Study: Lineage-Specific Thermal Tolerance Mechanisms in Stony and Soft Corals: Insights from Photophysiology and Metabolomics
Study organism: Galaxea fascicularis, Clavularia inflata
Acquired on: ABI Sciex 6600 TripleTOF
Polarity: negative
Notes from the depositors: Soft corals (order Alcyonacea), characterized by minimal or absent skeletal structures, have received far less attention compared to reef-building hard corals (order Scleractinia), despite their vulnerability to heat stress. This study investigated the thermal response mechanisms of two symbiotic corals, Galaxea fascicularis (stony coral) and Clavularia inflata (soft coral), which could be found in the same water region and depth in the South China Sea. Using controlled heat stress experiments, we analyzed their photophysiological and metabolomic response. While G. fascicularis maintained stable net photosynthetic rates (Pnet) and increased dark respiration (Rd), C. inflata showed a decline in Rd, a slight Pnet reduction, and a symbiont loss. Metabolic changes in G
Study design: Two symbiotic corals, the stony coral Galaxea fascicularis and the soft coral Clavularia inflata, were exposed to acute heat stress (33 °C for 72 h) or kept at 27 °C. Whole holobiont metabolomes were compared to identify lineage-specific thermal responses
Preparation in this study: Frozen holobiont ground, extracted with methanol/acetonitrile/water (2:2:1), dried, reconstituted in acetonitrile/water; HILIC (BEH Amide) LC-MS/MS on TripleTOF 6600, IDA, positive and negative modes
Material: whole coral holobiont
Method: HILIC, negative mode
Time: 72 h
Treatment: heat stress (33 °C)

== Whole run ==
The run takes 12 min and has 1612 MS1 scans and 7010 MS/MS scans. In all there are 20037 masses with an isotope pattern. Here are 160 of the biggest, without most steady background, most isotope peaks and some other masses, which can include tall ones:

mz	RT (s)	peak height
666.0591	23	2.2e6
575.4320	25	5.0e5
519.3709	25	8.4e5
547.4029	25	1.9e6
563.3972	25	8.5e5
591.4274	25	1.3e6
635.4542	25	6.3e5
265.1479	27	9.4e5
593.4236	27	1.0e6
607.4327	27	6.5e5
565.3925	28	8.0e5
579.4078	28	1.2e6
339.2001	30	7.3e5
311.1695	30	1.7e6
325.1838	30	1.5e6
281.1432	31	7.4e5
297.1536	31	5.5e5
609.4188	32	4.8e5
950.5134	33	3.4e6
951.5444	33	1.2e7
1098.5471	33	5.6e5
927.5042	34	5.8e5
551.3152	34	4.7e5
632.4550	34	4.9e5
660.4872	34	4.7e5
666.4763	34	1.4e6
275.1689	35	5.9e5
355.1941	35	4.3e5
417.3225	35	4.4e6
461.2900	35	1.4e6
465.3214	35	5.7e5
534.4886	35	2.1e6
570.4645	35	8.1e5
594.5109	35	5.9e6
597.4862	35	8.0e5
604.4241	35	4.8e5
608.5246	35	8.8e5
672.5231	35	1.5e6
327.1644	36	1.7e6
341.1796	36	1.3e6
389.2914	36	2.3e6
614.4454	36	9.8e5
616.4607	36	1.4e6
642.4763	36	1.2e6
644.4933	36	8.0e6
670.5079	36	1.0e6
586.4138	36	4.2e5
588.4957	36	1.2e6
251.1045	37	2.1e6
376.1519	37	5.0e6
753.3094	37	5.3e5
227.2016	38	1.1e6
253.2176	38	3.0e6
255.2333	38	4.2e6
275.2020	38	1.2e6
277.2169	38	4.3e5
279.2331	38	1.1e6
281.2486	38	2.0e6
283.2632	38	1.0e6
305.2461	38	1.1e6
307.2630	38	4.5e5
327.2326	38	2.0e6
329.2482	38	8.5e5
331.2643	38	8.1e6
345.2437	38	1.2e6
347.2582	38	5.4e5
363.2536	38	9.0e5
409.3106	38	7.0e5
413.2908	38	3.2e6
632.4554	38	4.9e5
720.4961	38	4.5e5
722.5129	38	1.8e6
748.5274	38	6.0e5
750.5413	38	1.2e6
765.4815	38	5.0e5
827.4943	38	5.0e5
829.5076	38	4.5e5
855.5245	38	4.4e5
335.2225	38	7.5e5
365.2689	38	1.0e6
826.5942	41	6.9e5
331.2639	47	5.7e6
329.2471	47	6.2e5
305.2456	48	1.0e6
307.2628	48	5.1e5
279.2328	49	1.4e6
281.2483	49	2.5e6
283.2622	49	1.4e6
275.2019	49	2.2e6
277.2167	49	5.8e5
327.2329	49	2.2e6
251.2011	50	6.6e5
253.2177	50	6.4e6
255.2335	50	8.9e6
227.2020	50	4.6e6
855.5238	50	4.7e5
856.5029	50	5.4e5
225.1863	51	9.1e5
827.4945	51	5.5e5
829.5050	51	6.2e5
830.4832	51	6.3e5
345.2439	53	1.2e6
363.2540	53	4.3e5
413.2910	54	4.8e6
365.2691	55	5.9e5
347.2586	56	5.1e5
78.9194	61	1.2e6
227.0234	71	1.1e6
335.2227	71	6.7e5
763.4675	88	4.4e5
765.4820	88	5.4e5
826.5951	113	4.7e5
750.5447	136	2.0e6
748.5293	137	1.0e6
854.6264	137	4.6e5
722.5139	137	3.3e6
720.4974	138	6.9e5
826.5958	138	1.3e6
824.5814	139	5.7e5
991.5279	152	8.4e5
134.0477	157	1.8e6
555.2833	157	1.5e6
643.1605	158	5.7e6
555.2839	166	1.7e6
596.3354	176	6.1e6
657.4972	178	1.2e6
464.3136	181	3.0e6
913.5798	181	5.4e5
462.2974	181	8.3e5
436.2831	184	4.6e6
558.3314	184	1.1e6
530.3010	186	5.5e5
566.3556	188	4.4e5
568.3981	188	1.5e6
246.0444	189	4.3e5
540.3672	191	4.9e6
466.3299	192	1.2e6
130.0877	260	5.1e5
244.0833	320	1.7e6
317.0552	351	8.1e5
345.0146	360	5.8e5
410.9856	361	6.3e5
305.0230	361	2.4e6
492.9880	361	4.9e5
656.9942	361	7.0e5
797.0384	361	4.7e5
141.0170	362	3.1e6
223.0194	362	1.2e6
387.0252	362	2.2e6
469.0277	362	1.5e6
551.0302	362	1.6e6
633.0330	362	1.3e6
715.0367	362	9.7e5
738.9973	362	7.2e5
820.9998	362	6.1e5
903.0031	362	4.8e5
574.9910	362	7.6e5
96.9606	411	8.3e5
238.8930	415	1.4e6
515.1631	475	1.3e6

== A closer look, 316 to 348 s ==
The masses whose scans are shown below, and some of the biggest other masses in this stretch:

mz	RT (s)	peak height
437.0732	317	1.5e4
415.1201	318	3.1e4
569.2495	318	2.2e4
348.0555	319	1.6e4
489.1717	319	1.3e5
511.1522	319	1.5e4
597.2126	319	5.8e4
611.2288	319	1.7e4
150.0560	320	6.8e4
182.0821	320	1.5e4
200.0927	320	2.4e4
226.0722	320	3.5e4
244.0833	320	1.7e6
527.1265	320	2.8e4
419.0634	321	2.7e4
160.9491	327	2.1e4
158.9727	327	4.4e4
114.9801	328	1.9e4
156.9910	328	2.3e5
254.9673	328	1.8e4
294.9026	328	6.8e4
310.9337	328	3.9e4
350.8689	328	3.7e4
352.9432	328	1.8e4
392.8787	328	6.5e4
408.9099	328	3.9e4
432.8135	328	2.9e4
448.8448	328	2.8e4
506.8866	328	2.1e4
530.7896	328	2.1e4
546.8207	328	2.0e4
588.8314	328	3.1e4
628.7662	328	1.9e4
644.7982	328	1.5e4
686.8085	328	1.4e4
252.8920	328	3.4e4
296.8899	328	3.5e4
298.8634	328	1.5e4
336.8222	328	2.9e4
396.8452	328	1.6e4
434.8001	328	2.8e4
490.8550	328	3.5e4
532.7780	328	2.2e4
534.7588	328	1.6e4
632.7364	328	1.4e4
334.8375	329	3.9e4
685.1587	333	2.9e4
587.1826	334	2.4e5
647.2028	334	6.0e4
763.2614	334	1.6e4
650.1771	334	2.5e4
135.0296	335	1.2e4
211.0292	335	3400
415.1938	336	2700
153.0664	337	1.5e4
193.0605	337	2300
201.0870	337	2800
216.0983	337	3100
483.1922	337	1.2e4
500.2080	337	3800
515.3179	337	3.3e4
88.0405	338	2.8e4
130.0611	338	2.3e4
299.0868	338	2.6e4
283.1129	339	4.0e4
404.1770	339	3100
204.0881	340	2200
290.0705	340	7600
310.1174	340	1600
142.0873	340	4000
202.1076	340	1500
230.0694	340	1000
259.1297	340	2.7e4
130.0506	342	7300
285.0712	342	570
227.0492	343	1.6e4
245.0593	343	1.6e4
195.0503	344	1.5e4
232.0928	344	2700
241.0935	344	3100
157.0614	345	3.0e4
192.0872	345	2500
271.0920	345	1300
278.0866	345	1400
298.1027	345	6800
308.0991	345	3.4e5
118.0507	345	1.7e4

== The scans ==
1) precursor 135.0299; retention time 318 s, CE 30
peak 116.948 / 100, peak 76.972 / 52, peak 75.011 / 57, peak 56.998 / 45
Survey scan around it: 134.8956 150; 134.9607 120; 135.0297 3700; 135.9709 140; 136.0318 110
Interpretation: Composition C4H7O5-; not identified further. Some main peaks are unassigned, so the spectrum may be mixed.

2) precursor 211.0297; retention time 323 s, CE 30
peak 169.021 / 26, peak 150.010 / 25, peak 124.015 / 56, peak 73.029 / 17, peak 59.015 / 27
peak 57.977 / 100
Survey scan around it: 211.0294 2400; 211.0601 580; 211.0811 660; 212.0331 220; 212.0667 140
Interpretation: C7H7N4O2S-; most likely C7H8N4O2S as [M-H]-. No structure assigned. A better scan would help confirm this. (p = 0.81).
Peaks: 124.015 C4H2N3O2- (loss of C3H5NS); 73.029 C3H5O2- (loss of C4H2N4S); 59.015 C2H3O2- (loss of C5H4N4S); 57.977 CNS- (loss of C6H7N3O2)

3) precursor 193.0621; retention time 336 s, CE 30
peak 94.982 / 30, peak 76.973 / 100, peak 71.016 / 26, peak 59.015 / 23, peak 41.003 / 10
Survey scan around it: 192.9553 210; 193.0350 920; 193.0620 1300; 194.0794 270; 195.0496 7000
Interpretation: By mass alone: 59.015 C2H3O2-, 41.003 C2HO-.

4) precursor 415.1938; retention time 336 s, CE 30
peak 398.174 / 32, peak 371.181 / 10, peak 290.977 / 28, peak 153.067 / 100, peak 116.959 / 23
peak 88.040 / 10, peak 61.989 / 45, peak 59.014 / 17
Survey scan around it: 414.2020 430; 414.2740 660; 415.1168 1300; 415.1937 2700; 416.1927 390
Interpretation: By mass alone: 88.040 C3H6NO2-, 59.014 C2H3O2-.

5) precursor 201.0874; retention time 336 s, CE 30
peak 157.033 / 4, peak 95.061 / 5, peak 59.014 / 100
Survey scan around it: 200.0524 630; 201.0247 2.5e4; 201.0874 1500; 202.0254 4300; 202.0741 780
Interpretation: C8H13N2O4-; most likely C8H14N2O4 as [M-H]-. No structure assigned. (p = 0.78) The spectrum may be mixed.
Peaks: 95.061 C5H7N2- (loss of C3H6O4); 59.014 C2H3O2- (loss of C6H10N2O2)

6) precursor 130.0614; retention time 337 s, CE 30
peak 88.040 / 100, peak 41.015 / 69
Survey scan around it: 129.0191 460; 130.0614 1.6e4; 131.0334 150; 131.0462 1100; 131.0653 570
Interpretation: Composition C4H8N3O2-; not identified further. (p = 0.98). Likely class: Carboxylic acids and derivatives.
Peaks: 88.040 C3H6NO2- (loss of CH2N2)

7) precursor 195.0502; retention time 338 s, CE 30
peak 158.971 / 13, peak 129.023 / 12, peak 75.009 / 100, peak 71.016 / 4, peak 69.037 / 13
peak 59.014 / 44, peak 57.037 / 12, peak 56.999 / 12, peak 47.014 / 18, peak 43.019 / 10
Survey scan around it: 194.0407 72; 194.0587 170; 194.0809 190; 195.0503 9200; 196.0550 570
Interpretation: Tentative: Gluconic acid (C6H12O7, [M-H]-), O=C(O)C(O)C(O)C(O)C(O)CO, or a close isomer. Belongs to Organic oxygen compounds > Organooxygen compounds.
Peaks: 75.009 C2H3O3- (loss of C4H8O4); 59.014 C2H3O2- (loss of C4H8O5); 47.014 CH3O2- (loss of C5H8O5); 43.019 C2H3O- (loss of C4H8O6)

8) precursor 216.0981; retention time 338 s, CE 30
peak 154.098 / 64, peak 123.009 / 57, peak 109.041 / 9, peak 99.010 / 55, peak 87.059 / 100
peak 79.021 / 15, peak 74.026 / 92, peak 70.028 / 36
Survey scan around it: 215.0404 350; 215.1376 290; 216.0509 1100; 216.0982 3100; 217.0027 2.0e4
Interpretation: Composition C8H14N3O4-; not identified further. A better scan would help confirm this.

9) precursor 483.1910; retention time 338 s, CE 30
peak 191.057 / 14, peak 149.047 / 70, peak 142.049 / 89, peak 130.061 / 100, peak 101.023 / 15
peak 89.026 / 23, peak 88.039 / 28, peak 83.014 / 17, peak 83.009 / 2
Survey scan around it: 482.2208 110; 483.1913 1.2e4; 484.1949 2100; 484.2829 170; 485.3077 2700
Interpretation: By mass alone: 88.039 C3H6NO2-, 83.014 C4H3O2-.

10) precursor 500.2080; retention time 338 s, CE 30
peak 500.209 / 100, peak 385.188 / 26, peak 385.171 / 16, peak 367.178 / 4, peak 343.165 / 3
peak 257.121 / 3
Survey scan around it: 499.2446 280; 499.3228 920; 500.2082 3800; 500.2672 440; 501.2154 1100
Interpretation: Ranked ion formulas (unconfirmed): C27H31FNO7- 0.18.

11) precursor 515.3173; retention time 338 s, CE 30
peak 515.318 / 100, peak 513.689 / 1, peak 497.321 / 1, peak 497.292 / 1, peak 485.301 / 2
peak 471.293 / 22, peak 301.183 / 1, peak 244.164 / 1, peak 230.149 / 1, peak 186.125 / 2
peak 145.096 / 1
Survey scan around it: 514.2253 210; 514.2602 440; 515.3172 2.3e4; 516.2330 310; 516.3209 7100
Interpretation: Tentative composition C23H43N6O7-. (p = 0.61).
Peaks: 515.318 C23H43N6O7- (precursor); 471.293 C21H39N6O6- (loss of C2H4O); 301.183 C8H25N6O6-; 186.125 C8H16N3O2-

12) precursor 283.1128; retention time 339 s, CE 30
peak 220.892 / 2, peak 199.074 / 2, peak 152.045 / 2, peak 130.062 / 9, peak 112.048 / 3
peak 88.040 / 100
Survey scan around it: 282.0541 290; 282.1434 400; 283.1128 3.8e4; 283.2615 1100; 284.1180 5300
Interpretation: By mass alone: 88.040 C3H6NO2-. Ranked ion formulas (unconfirmed): C9H19N2O8- 0.09.

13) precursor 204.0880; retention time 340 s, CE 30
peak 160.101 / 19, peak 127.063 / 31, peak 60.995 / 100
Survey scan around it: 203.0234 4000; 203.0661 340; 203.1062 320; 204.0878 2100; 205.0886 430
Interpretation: Tentative composition C8H14NO5-. Some main peaks are unassigned, so the spectrum may be mixed.

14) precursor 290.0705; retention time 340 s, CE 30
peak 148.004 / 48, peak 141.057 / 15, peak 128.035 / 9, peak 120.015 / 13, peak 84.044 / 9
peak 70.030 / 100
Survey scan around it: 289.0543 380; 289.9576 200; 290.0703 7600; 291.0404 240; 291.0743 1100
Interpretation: By mass alone: 128.035 C5H6NO3-, 70.030 C3H4NO-.

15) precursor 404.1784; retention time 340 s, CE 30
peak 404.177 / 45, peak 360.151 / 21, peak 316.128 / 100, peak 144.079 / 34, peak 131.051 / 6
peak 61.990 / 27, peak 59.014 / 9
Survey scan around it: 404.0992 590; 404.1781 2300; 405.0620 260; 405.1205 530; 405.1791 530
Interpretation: By mass alone: 59.014 C2H3O2-.

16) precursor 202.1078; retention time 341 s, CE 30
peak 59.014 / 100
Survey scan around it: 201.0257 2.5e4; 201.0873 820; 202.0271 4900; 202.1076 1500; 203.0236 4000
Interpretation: Likely Acetylcarnitine, CC(=O)OC(CC(=O)O)C[N+](C)(C)C (C9H17NO4, [M-H]-). (p = 0.79) The spectrum may be mixed.
Structure candidates for C9H18NO4 [M-H]-, most likely first: 79% Acetylcarnitine, CC(=O)OC(CC(=O)O)C[N+](C)(C)C; 21% none of these
Peaks: 59.014 C2H3O2- acetate or sugar cross-ring ion

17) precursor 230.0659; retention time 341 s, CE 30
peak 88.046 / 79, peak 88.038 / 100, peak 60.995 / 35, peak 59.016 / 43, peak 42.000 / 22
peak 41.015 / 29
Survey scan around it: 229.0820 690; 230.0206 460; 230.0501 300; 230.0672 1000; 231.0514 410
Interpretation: Tentative composition C9H12NO6-. This ion alone may not settle the call. Some main peaks are unassigned, so the spectrum may be mixed.

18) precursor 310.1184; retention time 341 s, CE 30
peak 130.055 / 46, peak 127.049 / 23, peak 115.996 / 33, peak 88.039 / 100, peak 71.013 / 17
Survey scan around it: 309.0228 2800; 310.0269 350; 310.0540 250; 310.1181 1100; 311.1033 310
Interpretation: Mass differences fit C6H12O6 to 130.055. By mass alone: 71.013 C3H3O2-.

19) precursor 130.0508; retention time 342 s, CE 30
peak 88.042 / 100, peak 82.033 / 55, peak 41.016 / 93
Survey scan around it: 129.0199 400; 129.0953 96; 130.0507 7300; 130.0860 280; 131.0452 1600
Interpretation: Tentative composition C5H8NO3-. A better scan would help confirm this. Some main peaks are unassigned, so the spectrum may be mixed.

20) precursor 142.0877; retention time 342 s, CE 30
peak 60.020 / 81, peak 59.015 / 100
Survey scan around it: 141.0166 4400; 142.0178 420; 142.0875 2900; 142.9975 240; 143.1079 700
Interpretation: C7H12NO2-; most likely C7H13NO2 as [M-H]-. No structure assigned. (p = 0.93).
Peaks: 59.015 C2H3O2- (loss of C5H9N)

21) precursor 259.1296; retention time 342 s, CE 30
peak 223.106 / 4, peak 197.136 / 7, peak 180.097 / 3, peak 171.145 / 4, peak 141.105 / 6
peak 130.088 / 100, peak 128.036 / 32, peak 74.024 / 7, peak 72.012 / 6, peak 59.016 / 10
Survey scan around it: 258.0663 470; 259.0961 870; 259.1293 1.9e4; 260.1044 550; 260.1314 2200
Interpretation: Composition C11H19N2O5-; not identified further. (p = 1.00). Likely class: Carboxylic acids and derivatives.
Peaks: 130.088 C6H12NO2- (loss of C5H7NO3); 128.036 C5H6NO3- (loss of C6H13NO2)

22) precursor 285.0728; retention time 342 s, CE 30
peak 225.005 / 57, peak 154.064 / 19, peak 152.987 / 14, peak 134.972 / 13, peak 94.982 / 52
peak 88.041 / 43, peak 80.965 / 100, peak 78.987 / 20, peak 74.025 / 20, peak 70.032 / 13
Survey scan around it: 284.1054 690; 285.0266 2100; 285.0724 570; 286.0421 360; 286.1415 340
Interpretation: By mass alone: 88.041 C3H6NO2-, 74.025 C2H4NO2-. The spectrum may be mixed.

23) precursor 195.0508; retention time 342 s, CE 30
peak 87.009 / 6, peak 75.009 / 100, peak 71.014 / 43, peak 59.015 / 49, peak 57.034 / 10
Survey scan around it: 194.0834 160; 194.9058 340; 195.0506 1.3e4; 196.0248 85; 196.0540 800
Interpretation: Tentative: Gluconic acid (C6H12O7, [M-H]-), O=C(O)C(O)C(O)C(O)C(O)CO, or a close isomer. (Organooxygen compounds).
Peaks: 87.009 C3H3O3- (loss of C3H8O4); 75.009 C2H3O3- (loss of C4H8O4); 71.014 C3H3O2- (loss of C3H8O5); 57.034 C3H5O- (loss of C3H6O6)

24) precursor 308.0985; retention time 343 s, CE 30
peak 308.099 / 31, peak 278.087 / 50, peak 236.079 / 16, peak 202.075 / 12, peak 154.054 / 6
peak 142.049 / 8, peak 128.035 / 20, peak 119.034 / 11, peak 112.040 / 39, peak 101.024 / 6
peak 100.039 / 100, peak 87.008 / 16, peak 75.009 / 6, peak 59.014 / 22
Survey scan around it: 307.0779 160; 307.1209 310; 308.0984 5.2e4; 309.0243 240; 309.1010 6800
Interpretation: C11H18NO9-; most likely C11H19NO9 as [M-H]-. No structure assigned. (p = 0.99). Likely class: Organooxygen compounds.
Structure candidates for C11H19NO9 [M-H]-, most likely first: 15% CC(=O)NC1C(OC(CO)C(=O)O)OC(CO)C(O)C1O (in silico); 4% CC(=O)N(C(CO)C(=O)O)C1OC(CO)C(O)C(O)C1O; 81% none of these
Peaks: 308.099 C11H18NO9- (precursor); 278.087 C10H16NO8- (loss of CH2O); 128.035 C5H6NO3- (loss of C6H12O6); 119.034 C4H7O4- (loss of C7H11NO5); 112.040 C5H6NO2- (loss of C6H12O7); 101.024 C4H5O3-; 100.039 C4H6NO2-; 87.008 C3H3O3-; 75.009 C2H3O3-; 59.014 C2H3O2-

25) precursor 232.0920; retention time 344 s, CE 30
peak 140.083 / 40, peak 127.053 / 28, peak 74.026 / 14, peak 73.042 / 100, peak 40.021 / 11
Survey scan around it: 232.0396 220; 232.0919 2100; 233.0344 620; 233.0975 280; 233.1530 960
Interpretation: Tentative composition C8H14N3O5-. A better scan would help confirm this.

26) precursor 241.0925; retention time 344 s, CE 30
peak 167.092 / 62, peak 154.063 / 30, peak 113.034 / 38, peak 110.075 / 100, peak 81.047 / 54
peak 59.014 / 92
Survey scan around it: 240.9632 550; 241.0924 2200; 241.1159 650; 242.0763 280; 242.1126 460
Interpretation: [M-H]- of C9H14N4O4; a weak lead is Ser-His, NC(CO)C(=O)NC(Cc1cnc[nH]1)C(=O)O or something close to it. A better scan would help confirm this. (p = 0.50).
Structure candidates, most likely first: 24% Ser-His, NC(CO)C(=O)NC(Cc1cnc[nH]1)C(=O)O as [M-H]-; 7% 2-acetamido-3-(1H-imidazol-5-yl)propanamide, CC(=O)NC(Cc1cnc[nH]1)C(N)=O as [M+HCOO]-; 5% Nt-Histidinylalanine, NC(Cc1cn(CC(N)C(=O)O)cn1)C(=O)O as [M-H]-; 64% none of these
Peaks: 154.063 C6H8N3O2- (loss of C3H5NO2); 81.047 C4H5N2- (loss of C5H8N2O4); 59.014 C2H3O2- (loss of C7H10N4O2)

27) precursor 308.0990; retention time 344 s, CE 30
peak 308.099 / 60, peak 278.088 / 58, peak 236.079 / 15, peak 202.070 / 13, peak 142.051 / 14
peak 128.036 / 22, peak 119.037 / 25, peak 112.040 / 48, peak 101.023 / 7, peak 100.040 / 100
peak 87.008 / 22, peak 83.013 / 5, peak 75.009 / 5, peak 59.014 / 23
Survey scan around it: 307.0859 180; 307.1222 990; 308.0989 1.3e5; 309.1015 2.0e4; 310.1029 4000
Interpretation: C11H18NO9-; most likely C11H19NO9 as [M-H]-. No structure assigned. (p = 0.99). Likely class: Organooxygen compounds.
Structure candidates for C11H19NO9 [M-H]-, most likely first: 15% CC(=O)NC1C(OC(CO)C(=O)O)OC(CO)C(O)C1O (in silico); 4% CC(=O)N(C(CO)C(=O)O)C1OC(CO)C(O)C(O)C1O; 81% none of these
Peaks: 308.099 C11H18NO9- (precursor); 278.088 C10H16NO8- (loss of CH2O); 236.079 C8H14NO7- (loss of C3H4O2); 142.051 C6H8NO3- (loss of C5H10O6); 128.036 C5H6NO3- (loss of C6H12O6); 119.037 C7H5NO-•; 112.040 C5H6NO2- (loss of C6H12O7); 100.040 C4H6NO2-; 87.008 C3H3O3-; 83.013 C4H3O2-; 75.009 C2H3O3-; 59.014 C2H3O2-

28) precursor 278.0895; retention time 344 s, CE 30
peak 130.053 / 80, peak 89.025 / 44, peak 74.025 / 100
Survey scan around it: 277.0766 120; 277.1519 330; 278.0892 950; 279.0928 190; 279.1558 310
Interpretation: Appears at about the same time as scan 24, whose fragments include this mass, so it may be a piece formed before the scan. Without that clue: [M-H]- of C10H18N2O5S; a weak lead is gamma-Glutamylmethionine, CSCCC(NC(=O)CCC(N)C(=O)O)C(=O)O or something close to it. (p = 0.59) Likely class: Carboxylic acids and derivatives. The selected precursor is its M+1 isotope peak.

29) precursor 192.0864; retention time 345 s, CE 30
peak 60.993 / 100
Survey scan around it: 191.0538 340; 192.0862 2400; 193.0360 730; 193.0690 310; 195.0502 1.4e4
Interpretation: Tentative composition C7H14NO5-. A better scan would help confirm this. (p = 0.87).
Peaks: 60.993 CHO3- (loss of C6H13NO2)

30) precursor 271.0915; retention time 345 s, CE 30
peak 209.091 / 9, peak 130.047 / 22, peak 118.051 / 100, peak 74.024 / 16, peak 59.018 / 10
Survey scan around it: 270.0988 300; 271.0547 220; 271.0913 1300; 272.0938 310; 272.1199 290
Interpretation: C9H14F3N2O4-; most likely C7H14N2O2 as [M+CF3COO]-. No structure assigned. This ion alone may not settle the call. (p = 0.73).
Peaks: 209.091 C8H12F3N2O- (loss of CH2O3); 130.047 C6H6F2N- (loss of C3H8FNO4); 118.051 C4H8NO3- (loss of C5H6F3NO); 74.024 C2H4NO2- (loss of C7H10F3NO2)

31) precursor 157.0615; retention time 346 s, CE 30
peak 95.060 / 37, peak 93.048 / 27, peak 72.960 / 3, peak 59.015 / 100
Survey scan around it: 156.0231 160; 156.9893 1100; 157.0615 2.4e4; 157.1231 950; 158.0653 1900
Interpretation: Tentative composition C6H9N2O3-. Possibly formed in the source. Some main peaks are unassigned, so the spectrum may be mixed.

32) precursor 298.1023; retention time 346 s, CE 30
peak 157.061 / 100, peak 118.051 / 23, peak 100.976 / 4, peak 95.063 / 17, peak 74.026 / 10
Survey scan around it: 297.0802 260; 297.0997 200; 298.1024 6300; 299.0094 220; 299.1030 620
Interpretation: By mass alone: 118.051 C4H8NO3-, 74.026 C2H4NO2-.

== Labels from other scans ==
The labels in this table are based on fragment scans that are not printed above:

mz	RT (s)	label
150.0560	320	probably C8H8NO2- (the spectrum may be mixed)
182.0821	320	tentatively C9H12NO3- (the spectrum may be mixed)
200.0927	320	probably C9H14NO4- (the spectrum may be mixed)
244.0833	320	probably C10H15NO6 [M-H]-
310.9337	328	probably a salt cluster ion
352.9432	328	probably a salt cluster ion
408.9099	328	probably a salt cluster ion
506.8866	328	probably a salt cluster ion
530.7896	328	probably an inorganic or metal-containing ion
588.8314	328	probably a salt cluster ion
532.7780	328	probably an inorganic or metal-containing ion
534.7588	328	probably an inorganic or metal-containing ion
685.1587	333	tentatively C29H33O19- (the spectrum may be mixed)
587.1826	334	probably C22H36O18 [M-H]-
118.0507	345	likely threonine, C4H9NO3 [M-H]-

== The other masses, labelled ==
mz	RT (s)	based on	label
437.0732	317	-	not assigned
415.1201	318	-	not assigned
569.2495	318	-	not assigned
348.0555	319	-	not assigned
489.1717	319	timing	probably [2M-H]- of the molecule that gives 244.0833 (C10H15NO6)
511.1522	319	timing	probably [2M+Na-2H]- of the molecule that gives 244.0833 (C10H15NO6)
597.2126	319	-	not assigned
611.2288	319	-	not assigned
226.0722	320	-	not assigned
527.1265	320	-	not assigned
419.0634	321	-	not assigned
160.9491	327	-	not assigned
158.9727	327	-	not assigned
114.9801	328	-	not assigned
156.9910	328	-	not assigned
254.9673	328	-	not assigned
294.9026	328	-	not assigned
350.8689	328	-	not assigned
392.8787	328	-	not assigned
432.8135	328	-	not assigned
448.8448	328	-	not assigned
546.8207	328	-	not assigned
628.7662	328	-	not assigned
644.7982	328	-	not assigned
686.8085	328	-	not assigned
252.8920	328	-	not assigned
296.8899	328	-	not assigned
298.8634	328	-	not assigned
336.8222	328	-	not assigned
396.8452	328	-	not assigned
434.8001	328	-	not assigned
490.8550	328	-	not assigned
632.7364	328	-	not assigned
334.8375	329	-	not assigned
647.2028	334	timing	probably [M+CH3COO]- of the molecule that gives 587.1826 (C22H36O18)
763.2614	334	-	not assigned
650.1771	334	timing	probably [M+NO3]- of the molecule that gives 587.1826 (C22H36O18)
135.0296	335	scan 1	probably C4H7O5- (the spectrum may be mixed)
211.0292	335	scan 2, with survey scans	probably an isotope peak of 209.0326, and not the ion that its scan alone suggests
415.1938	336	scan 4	not assigned
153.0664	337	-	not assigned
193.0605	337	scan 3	not assigned
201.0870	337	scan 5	probably C8H14N2O4 [M-H]- (the spectrum may be mixed)
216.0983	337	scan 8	probably C8H14N3O4-
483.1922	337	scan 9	not assigned
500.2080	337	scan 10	not assigned
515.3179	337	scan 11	tentatively C23H43N6O7-
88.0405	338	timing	probably an in-source fragment of the molecule that gives 130.0611 (C4H8N3O2-)
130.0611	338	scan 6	C4H8N3O2-
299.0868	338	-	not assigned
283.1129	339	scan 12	not assigned
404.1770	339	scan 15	not assigned
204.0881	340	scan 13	tentatively C8H14NO5- (the spectrum may be mixed)
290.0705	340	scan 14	not assigned
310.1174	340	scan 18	not assigned
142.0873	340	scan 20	probably C7H13NO2 [M-H]-
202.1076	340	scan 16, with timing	likely Acetylcarnitine, C9H17NO4 [M-H]- (the spectrum may be mixed), though it may just be [M+CH3COO]- of the molecule that gives 142.0873 (C7H13NO2)
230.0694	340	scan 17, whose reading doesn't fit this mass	not assigned
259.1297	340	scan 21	C11H19N2O5-
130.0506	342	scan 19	tentatively C5H8NO3- (the spectrum may be mixed)
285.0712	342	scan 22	not assigned
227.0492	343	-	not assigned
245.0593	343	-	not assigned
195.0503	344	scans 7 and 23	tentatively Gluconic acid or an isomer, C6H12O7 [M-H]-
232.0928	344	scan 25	tentatively C8H14N3O5-
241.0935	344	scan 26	tentatively Ser-His or an isomer, C9H14N4O4 [M-H]-
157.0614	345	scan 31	tentatively C6H9N2O3- (the spectrum may be mixed)
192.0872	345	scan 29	tentatively C7H14NO5-
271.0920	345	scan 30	probably C7H14N2O2 [M+CF3COO]-
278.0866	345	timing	probably an in-source fragment of the molecule that gives 308.0991 (C11H19NO9)
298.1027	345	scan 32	not assigned
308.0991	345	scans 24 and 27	probably C11H19NO9 [M-H]-

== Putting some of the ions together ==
- At 320 s, 3 masses probably come from one molecule, C10H15NO6: 244.0833 [M-H]-, 489.1717 [2M-H]- and 511.1522 [2M+Na-2H]-.
- At 334 s, 3 masses probably come from one molecule, C22H36O18: 587.1826 [M-H]-, 647.2028 [M+CH3COO]- and 650.1771 [M+NO3]-.
- At 345 s, 2 masses probably come from one molecule, C11H19NO9: 308.0991 [M-H]- and 278.0866 fragment.